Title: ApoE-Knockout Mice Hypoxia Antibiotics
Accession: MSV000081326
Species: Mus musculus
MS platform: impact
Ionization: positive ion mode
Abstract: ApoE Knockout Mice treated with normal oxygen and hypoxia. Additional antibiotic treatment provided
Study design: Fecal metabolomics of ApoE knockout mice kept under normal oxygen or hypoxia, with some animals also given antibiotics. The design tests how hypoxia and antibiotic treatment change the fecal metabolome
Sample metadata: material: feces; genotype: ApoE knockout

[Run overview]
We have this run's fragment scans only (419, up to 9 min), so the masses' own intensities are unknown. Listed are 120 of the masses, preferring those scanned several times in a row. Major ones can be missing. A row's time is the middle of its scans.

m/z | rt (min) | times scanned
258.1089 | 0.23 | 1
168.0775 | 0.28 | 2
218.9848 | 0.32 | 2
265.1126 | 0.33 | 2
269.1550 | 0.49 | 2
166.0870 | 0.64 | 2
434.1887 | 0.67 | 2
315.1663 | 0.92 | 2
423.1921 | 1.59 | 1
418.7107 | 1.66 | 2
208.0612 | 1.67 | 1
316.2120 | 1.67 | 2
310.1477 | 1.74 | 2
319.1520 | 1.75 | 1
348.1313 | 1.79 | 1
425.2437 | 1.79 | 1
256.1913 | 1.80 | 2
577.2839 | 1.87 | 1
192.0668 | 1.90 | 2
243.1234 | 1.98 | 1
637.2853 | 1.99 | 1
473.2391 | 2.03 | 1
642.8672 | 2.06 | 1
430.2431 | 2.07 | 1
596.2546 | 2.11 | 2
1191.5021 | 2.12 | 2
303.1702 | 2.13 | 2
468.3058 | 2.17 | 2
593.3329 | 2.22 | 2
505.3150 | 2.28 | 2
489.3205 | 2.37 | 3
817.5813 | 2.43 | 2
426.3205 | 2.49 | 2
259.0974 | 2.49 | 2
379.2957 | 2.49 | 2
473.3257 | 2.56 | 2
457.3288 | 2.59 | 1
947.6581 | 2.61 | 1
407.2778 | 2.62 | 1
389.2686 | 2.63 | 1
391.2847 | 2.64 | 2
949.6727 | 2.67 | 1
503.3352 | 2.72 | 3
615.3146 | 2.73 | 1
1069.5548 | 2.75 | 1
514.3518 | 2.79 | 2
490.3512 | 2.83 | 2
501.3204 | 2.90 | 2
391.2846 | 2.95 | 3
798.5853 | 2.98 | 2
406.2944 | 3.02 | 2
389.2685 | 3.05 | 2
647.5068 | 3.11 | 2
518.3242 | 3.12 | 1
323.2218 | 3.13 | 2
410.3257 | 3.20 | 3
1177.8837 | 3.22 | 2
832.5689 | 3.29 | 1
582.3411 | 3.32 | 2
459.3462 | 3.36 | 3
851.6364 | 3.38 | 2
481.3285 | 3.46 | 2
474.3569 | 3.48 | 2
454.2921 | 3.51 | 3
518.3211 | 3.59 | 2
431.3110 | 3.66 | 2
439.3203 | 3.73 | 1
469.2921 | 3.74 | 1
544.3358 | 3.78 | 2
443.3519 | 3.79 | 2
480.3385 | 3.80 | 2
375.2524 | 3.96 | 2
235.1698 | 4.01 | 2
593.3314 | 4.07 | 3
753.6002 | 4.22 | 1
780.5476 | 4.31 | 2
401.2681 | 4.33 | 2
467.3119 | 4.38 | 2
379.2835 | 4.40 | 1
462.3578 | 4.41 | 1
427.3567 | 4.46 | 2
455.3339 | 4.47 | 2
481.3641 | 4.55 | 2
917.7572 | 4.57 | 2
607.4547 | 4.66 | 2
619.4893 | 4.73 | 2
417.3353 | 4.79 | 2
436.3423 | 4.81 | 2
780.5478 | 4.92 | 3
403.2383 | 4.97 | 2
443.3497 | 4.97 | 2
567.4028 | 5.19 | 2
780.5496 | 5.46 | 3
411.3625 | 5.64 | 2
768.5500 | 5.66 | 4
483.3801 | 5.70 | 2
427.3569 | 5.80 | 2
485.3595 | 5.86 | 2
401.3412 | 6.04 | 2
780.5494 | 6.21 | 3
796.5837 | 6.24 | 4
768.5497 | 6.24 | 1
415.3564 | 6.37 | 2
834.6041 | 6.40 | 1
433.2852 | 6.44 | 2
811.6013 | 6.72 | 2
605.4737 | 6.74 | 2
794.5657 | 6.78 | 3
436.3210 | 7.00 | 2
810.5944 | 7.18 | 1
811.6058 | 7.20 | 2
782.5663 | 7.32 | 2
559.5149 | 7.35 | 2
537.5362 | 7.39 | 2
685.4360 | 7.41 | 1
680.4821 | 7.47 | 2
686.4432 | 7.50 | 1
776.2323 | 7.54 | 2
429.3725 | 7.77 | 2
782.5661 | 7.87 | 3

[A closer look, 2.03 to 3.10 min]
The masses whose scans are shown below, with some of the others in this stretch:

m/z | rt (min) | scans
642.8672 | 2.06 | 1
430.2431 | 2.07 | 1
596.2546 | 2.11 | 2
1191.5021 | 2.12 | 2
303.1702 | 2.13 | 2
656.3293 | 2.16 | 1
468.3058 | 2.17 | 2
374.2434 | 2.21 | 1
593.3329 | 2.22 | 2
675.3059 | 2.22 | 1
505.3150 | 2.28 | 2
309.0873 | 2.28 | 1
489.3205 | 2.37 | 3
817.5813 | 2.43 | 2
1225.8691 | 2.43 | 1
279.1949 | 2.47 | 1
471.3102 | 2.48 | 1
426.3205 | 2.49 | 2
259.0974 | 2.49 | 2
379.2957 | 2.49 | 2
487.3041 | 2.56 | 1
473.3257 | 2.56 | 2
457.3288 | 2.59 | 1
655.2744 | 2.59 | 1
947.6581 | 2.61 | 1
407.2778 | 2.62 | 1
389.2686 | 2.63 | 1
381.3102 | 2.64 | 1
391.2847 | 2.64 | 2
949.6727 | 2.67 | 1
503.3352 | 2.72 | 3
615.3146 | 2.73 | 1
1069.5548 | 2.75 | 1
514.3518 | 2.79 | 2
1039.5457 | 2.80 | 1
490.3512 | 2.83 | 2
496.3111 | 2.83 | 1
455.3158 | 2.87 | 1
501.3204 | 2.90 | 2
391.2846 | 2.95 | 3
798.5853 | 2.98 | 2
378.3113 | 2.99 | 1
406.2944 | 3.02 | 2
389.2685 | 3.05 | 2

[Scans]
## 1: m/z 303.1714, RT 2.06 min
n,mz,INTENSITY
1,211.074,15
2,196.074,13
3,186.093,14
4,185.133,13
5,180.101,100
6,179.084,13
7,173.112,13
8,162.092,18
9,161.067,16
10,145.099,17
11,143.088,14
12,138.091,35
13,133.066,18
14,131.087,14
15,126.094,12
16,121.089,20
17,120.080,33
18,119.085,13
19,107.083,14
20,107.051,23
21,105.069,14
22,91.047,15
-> Ion C17H23N2O3+, likely [M+H]+ of C17H22N2O3; structure open. This scan alone may not settle the call.
Annotated peaks: 105.069 = C8H9+ | 119.085 = C9H11+ | 120.080 = C8H10N+ | 121.089 = C8H11N+• | 133.066 = C9H9O+ | 138.091 = C8H12NO+ | 162.092 = C10H12NO+ | 179.084 = C14H11+ | 180.101 = C10H14NO2+ | 185.133 = C14H17+ | 211.074 = C14H11O2+

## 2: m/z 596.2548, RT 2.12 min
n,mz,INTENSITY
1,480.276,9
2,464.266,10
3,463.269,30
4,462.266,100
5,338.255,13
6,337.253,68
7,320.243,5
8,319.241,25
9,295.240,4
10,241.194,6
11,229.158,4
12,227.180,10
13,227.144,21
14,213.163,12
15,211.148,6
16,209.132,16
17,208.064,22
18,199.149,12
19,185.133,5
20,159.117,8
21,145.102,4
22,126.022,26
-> Tentatively 3-Sulfocholyltaurine, CC(CCC(=O)NCCS(=O)(=O)O)C1CCC2C3C(O)CC4CC(OS(=O)(=O)O)CCC4(C)C3CC(O)C12C or a related isomer (C26H45NO10S2, [M+H]+).
Chance of each structure for C26H45NO10S2 [M+H]+: 3-Sulfocholyltaurine, CC(CCC(=O)NCCS(=O)(=O)O)C1CCC2C3C(O)CC4CC(OS(=O)(=O)O)CCC4(C)C3CC(O)C12C, p=0.40 | CC(CCC(=O)NCCS(=O)(=O)O)C1CCC2C3C(OS(=O)(=O)O)CC4CC(O)CCC4(C)C3CC(O)C12C, p=0.13 | CC(CCC(=O)NCCS(=O)(=O)O)C1CCC2C3C(OS(=O)(=O)O)C(O)C4CC(O)CCC4(C)C3CCC12C, p=0.06 | something else, p=0.41
Annotated peaks: 126.022 = C2H8NO3S+ | 145.102 = C11H13+ | 159.117 = C12H15+ | 185.133 = C14H17+ | 199.149 = C15H19+ | 208.064 = C7H14NO4S+ | 209.132 = C16H17+ | 211.148 = C16H19+ | 213.163 = C16H21+ | 227.144 = C16H19O+ | 227.180 = C17H23+ | 229.158 = C16H21O+ | 241.194 = C18H25+ | 295.240 = C22H31+ | 319.241 = C24H31+ | 337.253 = C24H33O+

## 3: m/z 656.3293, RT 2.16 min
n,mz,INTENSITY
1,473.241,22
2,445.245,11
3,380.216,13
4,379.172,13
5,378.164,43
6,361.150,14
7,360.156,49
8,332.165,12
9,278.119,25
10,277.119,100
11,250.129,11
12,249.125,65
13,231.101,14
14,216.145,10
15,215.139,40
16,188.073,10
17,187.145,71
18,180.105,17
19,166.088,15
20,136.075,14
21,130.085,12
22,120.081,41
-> Ion C33H46N5O9+, likely [M+H]+ of C33H45N5O9; structure open.
Chance of each structure for C33H45N5O9 [M+H]+: CCC(C)C(NC(=O)C(NC(=O)C(CCC(=O)O)NC(=O)C(N)Cc1ccccc1)C(C)O)C(=O)NC(Cc1ccccc1)C(=O)O (in silico), p=0.12 | CC(C)CC(NC(=O)C(NC(=O)C(CCC(=O)O)NC(=O)C(N)Cc1ccccc1)C(C)O)C(=O)NC(Cc1ccccc1)C(=O)O (in silico), p=0.07 | something else, p=0.81
Annotated peaks: 120.081 = C8H10N+ | 136.075 = C8H10NO+ | 187.145 = C9H19N2O2+ | 215.139 = C10H19N2O3+ | 231.101 = C14H15O3+ | 249.125 = C13H17N2O3+ | 277.119 = C14H17N2O4+ | 278.119 = C18H16NO2+ | 360.156 = C18H22N3O5+ | 379.172 = C15H27N2O9+

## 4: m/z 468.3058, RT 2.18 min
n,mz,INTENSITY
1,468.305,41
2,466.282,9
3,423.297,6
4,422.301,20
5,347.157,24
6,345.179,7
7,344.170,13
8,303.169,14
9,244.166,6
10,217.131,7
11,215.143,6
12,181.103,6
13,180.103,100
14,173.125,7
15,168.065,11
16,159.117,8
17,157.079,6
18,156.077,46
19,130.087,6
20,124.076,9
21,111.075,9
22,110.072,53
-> Tentative composition C24H42N3O6+. This scan alone may not settle the call.
Annotated peaks: 110.072 = C5H8N3+ | 124.076 = C7H10NO+ | 130.087 = C6H12NO2+ | 156.077 = C6H10N3O2+ | 159.117 = C12H15+ | 168.065 = C8H10NO3+ | 180.103 = C10H14NO2+ | 215.143 = C15H19O+ | 244.166 = C11H22N3O3+ | 422.301 = C23H40N3O4+ (CH2O2 lost) | 468.305 = precursor

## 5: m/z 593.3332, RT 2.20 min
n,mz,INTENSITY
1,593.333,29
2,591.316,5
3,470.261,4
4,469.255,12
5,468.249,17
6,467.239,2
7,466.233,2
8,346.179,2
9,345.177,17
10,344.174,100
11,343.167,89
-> Ion C33H45N4O6+, likely [M+H]+ of C33H44N4O6; structure open.
Chance of each structure for C33H44N4O6 [M+H]+: CCC1=C(C)C(Cc2[nH]c(C=C3N=C(CC4NC(=O)C(C)C4CC)C(C)=C3CCC(=O)O)c(CCC(=O)O)c2C)NC1=O (in silico), p=0.16 | something else, p=0.84
Annotated peaks: 343.167 = C19H23N2O4+ | 344.174 = C22H22N3O+ | 468.249 = C26H34N3O5+ | 469.255 = C28H37O6+ | 593.333 = precursor

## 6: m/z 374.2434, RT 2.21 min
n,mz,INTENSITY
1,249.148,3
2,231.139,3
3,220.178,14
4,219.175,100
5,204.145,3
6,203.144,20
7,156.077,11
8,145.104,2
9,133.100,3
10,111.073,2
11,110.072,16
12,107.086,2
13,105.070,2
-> Ion C21H32N3O3+, likely [M+H]+ of C21H31N3O3; structure open. Class: Carboxylic acids and derivatives.
Chance of each structure for C21H31N3O3 [M+H]+: CC(C)(C)c1cc(CNC(Cc2cnc[nH]2)C(=O)O)cc(C(C)(C)C)c1O (in silico), p=0.20 | something else, p=0.80
Annotated peaks: 110.072 = C5H8N3+ | 156.077 = C6H10N3O2+ | 203.144 = C14H19O+ | 219.175 = C15H23O+

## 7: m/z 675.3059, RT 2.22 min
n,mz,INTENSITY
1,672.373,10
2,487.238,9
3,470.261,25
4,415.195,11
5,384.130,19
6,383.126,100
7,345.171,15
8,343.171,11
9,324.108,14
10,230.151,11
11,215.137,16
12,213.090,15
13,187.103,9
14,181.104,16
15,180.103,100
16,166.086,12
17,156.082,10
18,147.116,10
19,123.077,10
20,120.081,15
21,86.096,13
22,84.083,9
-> Small ions: 120.081 C8H10N+, 86.096 C5H12N+. No formula scored well. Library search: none.

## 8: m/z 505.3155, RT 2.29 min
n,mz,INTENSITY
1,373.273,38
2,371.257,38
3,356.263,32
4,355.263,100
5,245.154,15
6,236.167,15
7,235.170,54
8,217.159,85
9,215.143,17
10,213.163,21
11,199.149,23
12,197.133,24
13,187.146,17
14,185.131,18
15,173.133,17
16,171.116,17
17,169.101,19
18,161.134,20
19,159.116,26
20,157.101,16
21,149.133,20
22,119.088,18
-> Neutral losses: C5H8O4 to 373.273. Small ions: 173.133 C13H17+, 171.116 C13H15+, 169.101 C13H13+, 157.101 C12H13+, 149.133 C11H17+. No formula scored well. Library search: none.

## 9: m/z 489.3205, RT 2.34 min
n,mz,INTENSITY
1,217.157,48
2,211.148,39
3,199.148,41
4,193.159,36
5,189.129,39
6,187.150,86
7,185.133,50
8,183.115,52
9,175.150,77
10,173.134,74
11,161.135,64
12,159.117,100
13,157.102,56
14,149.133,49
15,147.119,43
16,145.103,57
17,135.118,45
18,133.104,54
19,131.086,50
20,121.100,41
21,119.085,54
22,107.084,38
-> Tentative composition C29H45O6+.

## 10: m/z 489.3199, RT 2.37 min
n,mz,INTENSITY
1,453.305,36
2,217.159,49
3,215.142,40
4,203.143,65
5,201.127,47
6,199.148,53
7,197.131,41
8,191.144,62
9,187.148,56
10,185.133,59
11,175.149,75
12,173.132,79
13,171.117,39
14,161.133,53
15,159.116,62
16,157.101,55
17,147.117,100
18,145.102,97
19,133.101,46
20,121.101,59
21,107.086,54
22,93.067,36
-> The ion is C29H45O6+.
Chance of each structure for C29H44O6 [M+H]+: CC1(C)CCC2(C(=O)O)CCC3=C(CCC4C3(C)CCC3C4(C)CC(O)C(O)C3(C)C(=O)O)C2C1, p=0.20 | something else, p=0.80
Annotated peaks: 107.086 = C8H11+ | 121.101 = C9H13+ | 133.101 = C10H13+ | 147.117 = C11H15+ | 157.101 = C12H13+ | 159.116 = C12H15+ | 161.133 = C12H17+ | 171.117 = C13H15+ | 173.132 = C13H17+ | 175.149 = C13H19+ | 185.133 = C14H17+ | 187.148 = C14H19+ | 191.144 = C13H19O+ | 197.131 = C15H17+ | 199.148 = C15H19+ | 201.127 = C14H17O+ | 203.143 = C14H19O+ | 215.142 = C15H19O+ | 217.159 = C15H21O+

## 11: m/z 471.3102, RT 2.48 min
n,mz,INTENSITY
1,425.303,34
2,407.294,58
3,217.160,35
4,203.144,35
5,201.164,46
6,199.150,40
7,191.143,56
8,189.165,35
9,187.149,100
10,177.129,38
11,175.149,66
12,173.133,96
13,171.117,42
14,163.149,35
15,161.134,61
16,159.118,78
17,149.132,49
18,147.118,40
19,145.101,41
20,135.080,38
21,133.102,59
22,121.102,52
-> The ion is C29H43O5+.
Annotated peaks: 121.102 = C9H13+ | 133.102 = C10H13+ | 135.080 = C9H11O+ | 145.101 = C11H13+ | 149.132 = C11H17+ | 171.117 = C13H15+ | 173.133 = C13H17+ | 175.149 = C13H19+ | 187.149 = C14H19+ | 191.143 = C13H19O+ | 201.164 = C15H21+ | 217.160 = C15H21O+ | 407.294 = C28H39O2+ (CH2O2 + H2O lost) | 425.303 = C28H41O3+ (CH2O2 lost)

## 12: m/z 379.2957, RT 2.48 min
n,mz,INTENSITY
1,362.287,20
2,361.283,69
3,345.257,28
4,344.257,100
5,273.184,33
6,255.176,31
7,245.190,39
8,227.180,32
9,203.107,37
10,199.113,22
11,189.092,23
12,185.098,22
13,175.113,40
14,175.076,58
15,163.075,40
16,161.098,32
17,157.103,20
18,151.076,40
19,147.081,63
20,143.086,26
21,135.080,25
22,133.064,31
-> Tentative composition C22H39N2O3+.
Annotated peaks: 133.064 = C9H9O+ | 135.080 = C9H11O+ | 143.086 = C11H11+ | 147.081 = C10H11O+ | 151.076 = C9H11O2+ | 163.075 = C10H11O2+ | 175.113 = C12H15O+ | 189.092 = C12H13O2+ | 203.107 = C13H15O2+ | 245.190 = C17H25O+ | 344.257 = C22H34NO2+ (H2O + NH3 lost) | 361.283 = C22H37N2O2+ (H2O lost)

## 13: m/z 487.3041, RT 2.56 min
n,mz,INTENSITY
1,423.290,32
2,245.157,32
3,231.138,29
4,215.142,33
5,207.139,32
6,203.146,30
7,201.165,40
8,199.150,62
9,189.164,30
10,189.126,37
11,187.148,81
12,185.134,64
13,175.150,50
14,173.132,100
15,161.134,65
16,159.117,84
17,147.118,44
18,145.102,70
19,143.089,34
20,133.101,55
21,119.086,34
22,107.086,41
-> The ion is C29H43O6+.
Annotated peaks: 107.086 = C8H11+ | 119.086 = C9H11+ | 133.101 = C10H13+ | 145.102 = C11H13+ | 159.117 = C12H15+ | 173.132 = C13H17+ | 187.148 = C14H19+ | 189.126 = C13H17O+ | 189.164 = C14H21+ | 201.165 = C15H21+ | 207.139 = C13H19O2+ | 215.142 = C15H19O+ | 231.138 = C15H19O2+ | 423.290 = C28H39O3+ (CH2O2 + H2O lost)

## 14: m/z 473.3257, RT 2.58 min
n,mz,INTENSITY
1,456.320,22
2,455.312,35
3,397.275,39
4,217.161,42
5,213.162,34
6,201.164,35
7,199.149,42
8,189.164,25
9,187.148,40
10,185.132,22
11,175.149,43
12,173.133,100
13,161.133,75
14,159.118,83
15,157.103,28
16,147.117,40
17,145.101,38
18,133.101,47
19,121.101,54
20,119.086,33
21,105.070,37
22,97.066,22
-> The ion is C29H45O5+.
Annotated peaks: 97.066 = C6H9O+ | 105.070 = C8H9+ | 119.086 = C9H11+ | 121.101 = C9H13+ | 133.101 = C10H13+ | 145.101 = C11H13+ | 147.117 = C11H15+ | 161.133 = C12H17+ | 173.133 = C13H17+ | 175.149 = C13H19+ | 185.132 = C14H17+ | 187.148 = C14H19+ | 189.164 = C14H21+ | 199.149 = C15H19+ | 201.164 = C15H21+ | 213.162 = C16H21+ | 397.275 = C26H37O3+ (C3H8O2 lost)

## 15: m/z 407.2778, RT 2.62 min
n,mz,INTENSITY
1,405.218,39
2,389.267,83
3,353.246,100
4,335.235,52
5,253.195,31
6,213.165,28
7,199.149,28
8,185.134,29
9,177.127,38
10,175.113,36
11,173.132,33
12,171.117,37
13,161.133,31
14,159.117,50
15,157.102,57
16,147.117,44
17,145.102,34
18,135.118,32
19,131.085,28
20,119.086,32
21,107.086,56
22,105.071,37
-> The ion is C24H39O5+. Class: Steroids and steroid derivatives.
Annotated peaks: 105.071 = C8H9+ | 107.086 = C8H11+ | 119.086 = C9H11+ | 131.085 = C10H11+ | 145.102 = C11H13+ | 147.117 = C11H15+ | 157.102 = C12H13+ | 159.117 = C12H15+ | 161.133 = C12H17+ | 171.117 = C13H15+ | 173.132 = C13H17+ | 177.127 = C12H17O+ | 199.149 = C15H19+ | 335.235 = C24H31O+ | 353.246 = C24H33O2+ (3 H2O lost) | 389.267 = C24H37O4+ (H2O lost)

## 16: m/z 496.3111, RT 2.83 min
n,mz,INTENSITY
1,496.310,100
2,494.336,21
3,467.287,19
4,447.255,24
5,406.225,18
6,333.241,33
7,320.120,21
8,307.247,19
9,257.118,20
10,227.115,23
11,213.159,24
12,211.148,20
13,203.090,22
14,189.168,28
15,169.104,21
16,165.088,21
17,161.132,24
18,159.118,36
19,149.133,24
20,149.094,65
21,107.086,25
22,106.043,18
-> Small ions: 149.133 C11H17+, 107.086 C8H11+. No formula scored well. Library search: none.

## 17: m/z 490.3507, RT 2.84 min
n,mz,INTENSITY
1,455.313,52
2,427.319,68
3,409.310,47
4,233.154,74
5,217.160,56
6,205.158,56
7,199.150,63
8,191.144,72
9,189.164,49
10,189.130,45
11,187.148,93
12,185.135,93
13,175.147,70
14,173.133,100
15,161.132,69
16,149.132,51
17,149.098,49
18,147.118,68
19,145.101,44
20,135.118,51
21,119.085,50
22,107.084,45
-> The ion is C29H48NO5+.
Annotated peaks: 119.085 = C9H11+ | 145.101 = C11H13+ | 149.132 = C11H17+ | 161.132 = C12H17+ | 173.133 = C13H17+ | 175.147 = C13H19+ | 187.148 = C14H19+ | 189.164 = C14H21+ | 191.144 = C13H19O+ | 205.158 = C14H21O+ | 217.160 = C15H21O+ | 233.154 = C15H21O2+ | 409.310 = C28H41O2+ | 427.319 = C28H43O3+ (CH5NO2 lost) | 455.313 = C29H43O4+ (H2O + NH3 lost)

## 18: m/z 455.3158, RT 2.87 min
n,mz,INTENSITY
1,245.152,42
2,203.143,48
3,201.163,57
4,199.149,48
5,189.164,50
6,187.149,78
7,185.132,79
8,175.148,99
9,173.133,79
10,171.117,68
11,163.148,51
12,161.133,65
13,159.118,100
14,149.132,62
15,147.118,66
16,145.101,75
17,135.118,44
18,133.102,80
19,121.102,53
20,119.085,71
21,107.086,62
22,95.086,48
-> The ion is C29H43O4+.
Annotated peaks: 95.086 = C7H11+ | 107.086 = C8H11+ | 119.085 = C9H11+ | 121.102 = C9H13+ | 133.102 = C10H13+ | 145.101 = C11H13+ | 147.118 = C11H15+ | 149.132 = C11H17+ | 161.133 = C12H17+ | 163.148 = C12H19+ | 171.117 = C13H15+ | 173.133 = C13H17+ | 175.148 = C13H19+ | 185.132 = C14H17+ | 187.149 = C14H19+ | 189.164 = C14H21+ | 199.149 = C15H19+ | 201.163 = C15H21+ | 203.143 = C14H19O+ | 245.152 = C16H21O2+

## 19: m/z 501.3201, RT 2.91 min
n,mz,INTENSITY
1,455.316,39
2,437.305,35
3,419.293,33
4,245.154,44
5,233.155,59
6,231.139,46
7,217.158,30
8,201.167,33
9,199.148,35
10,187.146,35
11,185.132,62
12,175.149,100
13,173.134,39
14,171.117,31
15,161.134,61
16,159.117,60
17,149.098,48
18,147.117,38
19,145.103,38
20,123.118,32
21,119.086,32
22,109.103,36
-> The ion is C30H45O6+.
Annotated peaks: 119.086 = C9H11+ | 147.117 = C11H15+ | 159.117 = C12H15+ | 171.117 = C13H15+ | 175.149 = C13H19+ | 185.132 = C14H17+ | 199.148 = C15H19+ | 217.158 = C15H21O+ | 231.139 = C15H19O2+ | 233.155 = C15H21O2+ | 245.154 = C16H21O2+ | 419.293 = C29H39O2+ | 437.305 = C29H41O3+ (CH2O2 + H2O lost) | 455.316 = C29H43O4+ (CH2O2 lost)

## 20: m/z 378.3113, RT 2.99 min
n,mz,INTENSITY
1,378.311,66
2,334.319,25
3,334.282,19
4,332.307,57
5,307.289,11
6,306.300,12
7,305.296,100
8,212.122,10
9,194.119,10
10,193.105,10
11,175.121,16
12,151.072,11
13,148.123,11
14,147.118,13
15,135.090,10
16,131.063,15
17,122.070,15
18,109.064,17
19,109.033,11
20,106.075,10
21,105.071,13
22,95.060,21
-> Ion C22H40N3O2+, likely [M+H]+ of C22H39N3O2; structure open. This scan alone may not settle the call.
Chance of each structure for C22H39N3O2 [M+H]+: CCCCCCCCCCCCCCCC1NC(C(=O)O)Cc2[nH]cnc21 (in silico), p=0.14 | something else, p=0.86
Annotated peaks: 95.060 = C5H7N2+ | 105.071 = C8H9+ | 109.064 = C7H9O+ | 122.070 = C6H8N3+ | 305.296 = C20H37N2+ (C2H3NO2 lost) | 332.307 = C21H38N3+ (CH2O2 lost) | 334.319 = C21H40N3+ (CO2 lost) | 378.311 = precursor

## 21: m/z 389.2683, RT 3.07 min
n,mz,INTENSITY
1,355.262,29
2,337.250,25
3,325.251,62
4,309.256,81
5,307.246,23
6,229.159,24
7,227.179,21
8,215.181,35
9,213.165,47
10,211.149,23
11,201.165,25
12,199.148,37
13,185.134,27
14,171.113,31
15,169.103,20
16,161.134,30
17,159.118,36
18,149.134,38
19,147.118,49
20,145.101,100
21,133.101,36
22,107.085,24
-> The ion is C24H37O4+.
Chance of each structure: 3,12-Diketocholanic acid, CC(CCC(=O)O)C1CCC2C3CCC4CC(=O)CCC4(C)C3CC(=O)C12C as [M+H]+, p=0.06 | 3-alpha-7-beta-12-keto, CC(CCC(=O)O)C1CCC2C3C(O)CC4CC(O)CCC4(C)C3CC(=O)C12C as [M+H-H2O]+, p=0.05 | something else, p=0.89
Annotated peaks: 107.085 = C8H11+ | 133.101 = C10H13+ | 145.101 = C11H13+ | 159.118 = C12H15+ | 199.148 = C15H19+ | 213.165 = C16H21+ | 215.181 = C16H23+ | 227.179 = C17H23+ | 229.159 = C16H21O+ | 309.256 = C23H33+ (CH4O4 lost) | 325.251 = C23H33O+ (CH2O2 + H2O lost)

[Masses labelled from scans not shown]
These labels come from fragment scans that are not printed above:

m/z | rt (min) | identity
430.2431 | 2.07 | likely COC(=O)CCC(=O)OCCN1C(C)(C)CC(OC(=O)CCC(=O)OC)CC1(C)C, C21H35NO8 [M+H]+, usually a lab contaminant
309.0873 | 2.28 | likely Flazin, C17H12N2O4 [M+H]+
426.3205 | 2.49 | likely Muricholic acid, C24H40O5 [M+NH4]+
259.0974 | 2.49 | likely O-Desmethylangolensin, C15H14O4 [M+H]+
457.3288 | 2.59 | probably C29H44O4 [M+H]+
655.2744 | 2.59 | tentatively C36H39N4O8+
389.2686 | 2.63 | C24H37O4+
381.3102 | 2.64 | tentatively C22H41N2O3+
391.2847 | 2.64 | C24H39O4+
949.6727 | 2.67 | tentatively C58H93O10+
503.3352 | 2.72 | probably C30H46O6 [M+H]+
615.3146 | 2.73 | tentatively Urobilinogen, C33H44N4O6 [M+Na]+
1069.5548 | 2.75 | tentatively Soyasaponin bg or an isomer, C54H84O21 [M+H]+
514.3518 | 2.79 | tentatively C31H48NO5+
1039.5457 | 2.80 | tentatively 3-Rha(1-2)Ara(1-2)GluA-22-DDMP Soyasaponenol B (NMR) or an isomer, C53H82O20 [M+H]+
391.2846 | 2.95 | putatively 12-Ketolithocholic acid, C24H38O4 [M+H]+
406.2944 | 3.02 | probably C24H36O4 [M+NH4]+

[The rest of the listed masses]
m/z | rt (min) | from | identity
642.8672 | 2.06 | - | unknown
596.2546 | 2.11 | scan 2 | tentatively 3-Sulfocholyltaurine or an isomer, C26H45NO10S2 [M+H]+
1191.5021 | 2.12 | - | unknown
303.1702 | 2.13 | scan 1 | probably C17H22N2O3 [M+H]+
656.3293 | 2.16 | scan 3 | probably C33H45N5O9 [M+H]+
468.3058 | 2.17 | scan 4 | tentatively C24H42N3O6+
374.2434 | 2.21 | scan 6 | probably C21H31N3O3 [M+H]+
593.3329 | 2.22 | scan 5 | probably C33H44N4O6 [M+H]+
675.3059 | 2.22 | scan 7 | unknown
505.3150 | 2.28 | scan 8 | unknown
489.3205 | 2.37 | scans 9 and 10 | tentatively C29H45O6+
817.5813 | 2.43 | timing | probably [2M+H]+ of the molecule that gives 426.3205 (likely Muricholic acid)
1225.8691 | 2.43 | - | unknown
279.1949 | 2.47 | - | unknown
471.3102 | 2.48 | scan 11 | C29H43O5+
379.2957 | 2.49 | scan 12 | tentatively C22H39N2O3+
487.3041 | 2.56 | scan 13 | C29H43O6+
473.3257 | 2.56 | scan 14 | C29H45O5+
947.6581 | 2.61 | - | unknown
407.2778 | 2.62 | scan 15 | C24H39O5+
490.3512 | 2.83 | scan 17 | C29H48NO5+
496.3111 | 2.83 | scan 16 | unknown
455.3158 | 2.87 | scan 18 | C29H43O4+
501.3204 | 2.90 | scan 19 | C30H45O6+
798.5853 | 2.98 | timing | probably [2M+NH4]+ of the molecule that gives 391.2846 (putatively 12-Ketolithocholic acid)
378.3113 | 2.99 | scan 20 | probably C22H39N3O2 [M+H]+
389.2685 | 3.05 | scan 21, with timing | probably [M+H]+ of the molecule that gives 406.2944 (C24H36O4)

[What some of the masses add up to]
- At 2.49 min, 2 masses probably come from one molecule, likely Muricholic acid (C24H40O5): 426.3205 [M+NH4]+ and 817.5813 [2M+H]+.
- At 2.95 min, 2 masses probably come from one molecule, putatively 12-Ketolithocholic acid (C24H38O4): 391.2846 [M+H]+ and 798.5853 [2M+NH4]+.
- At 3.02 min, 2 masses probably come from one molecule, C24H36O4: 406.2944 [M+NH4]+ and 389.2685 [M+H]+.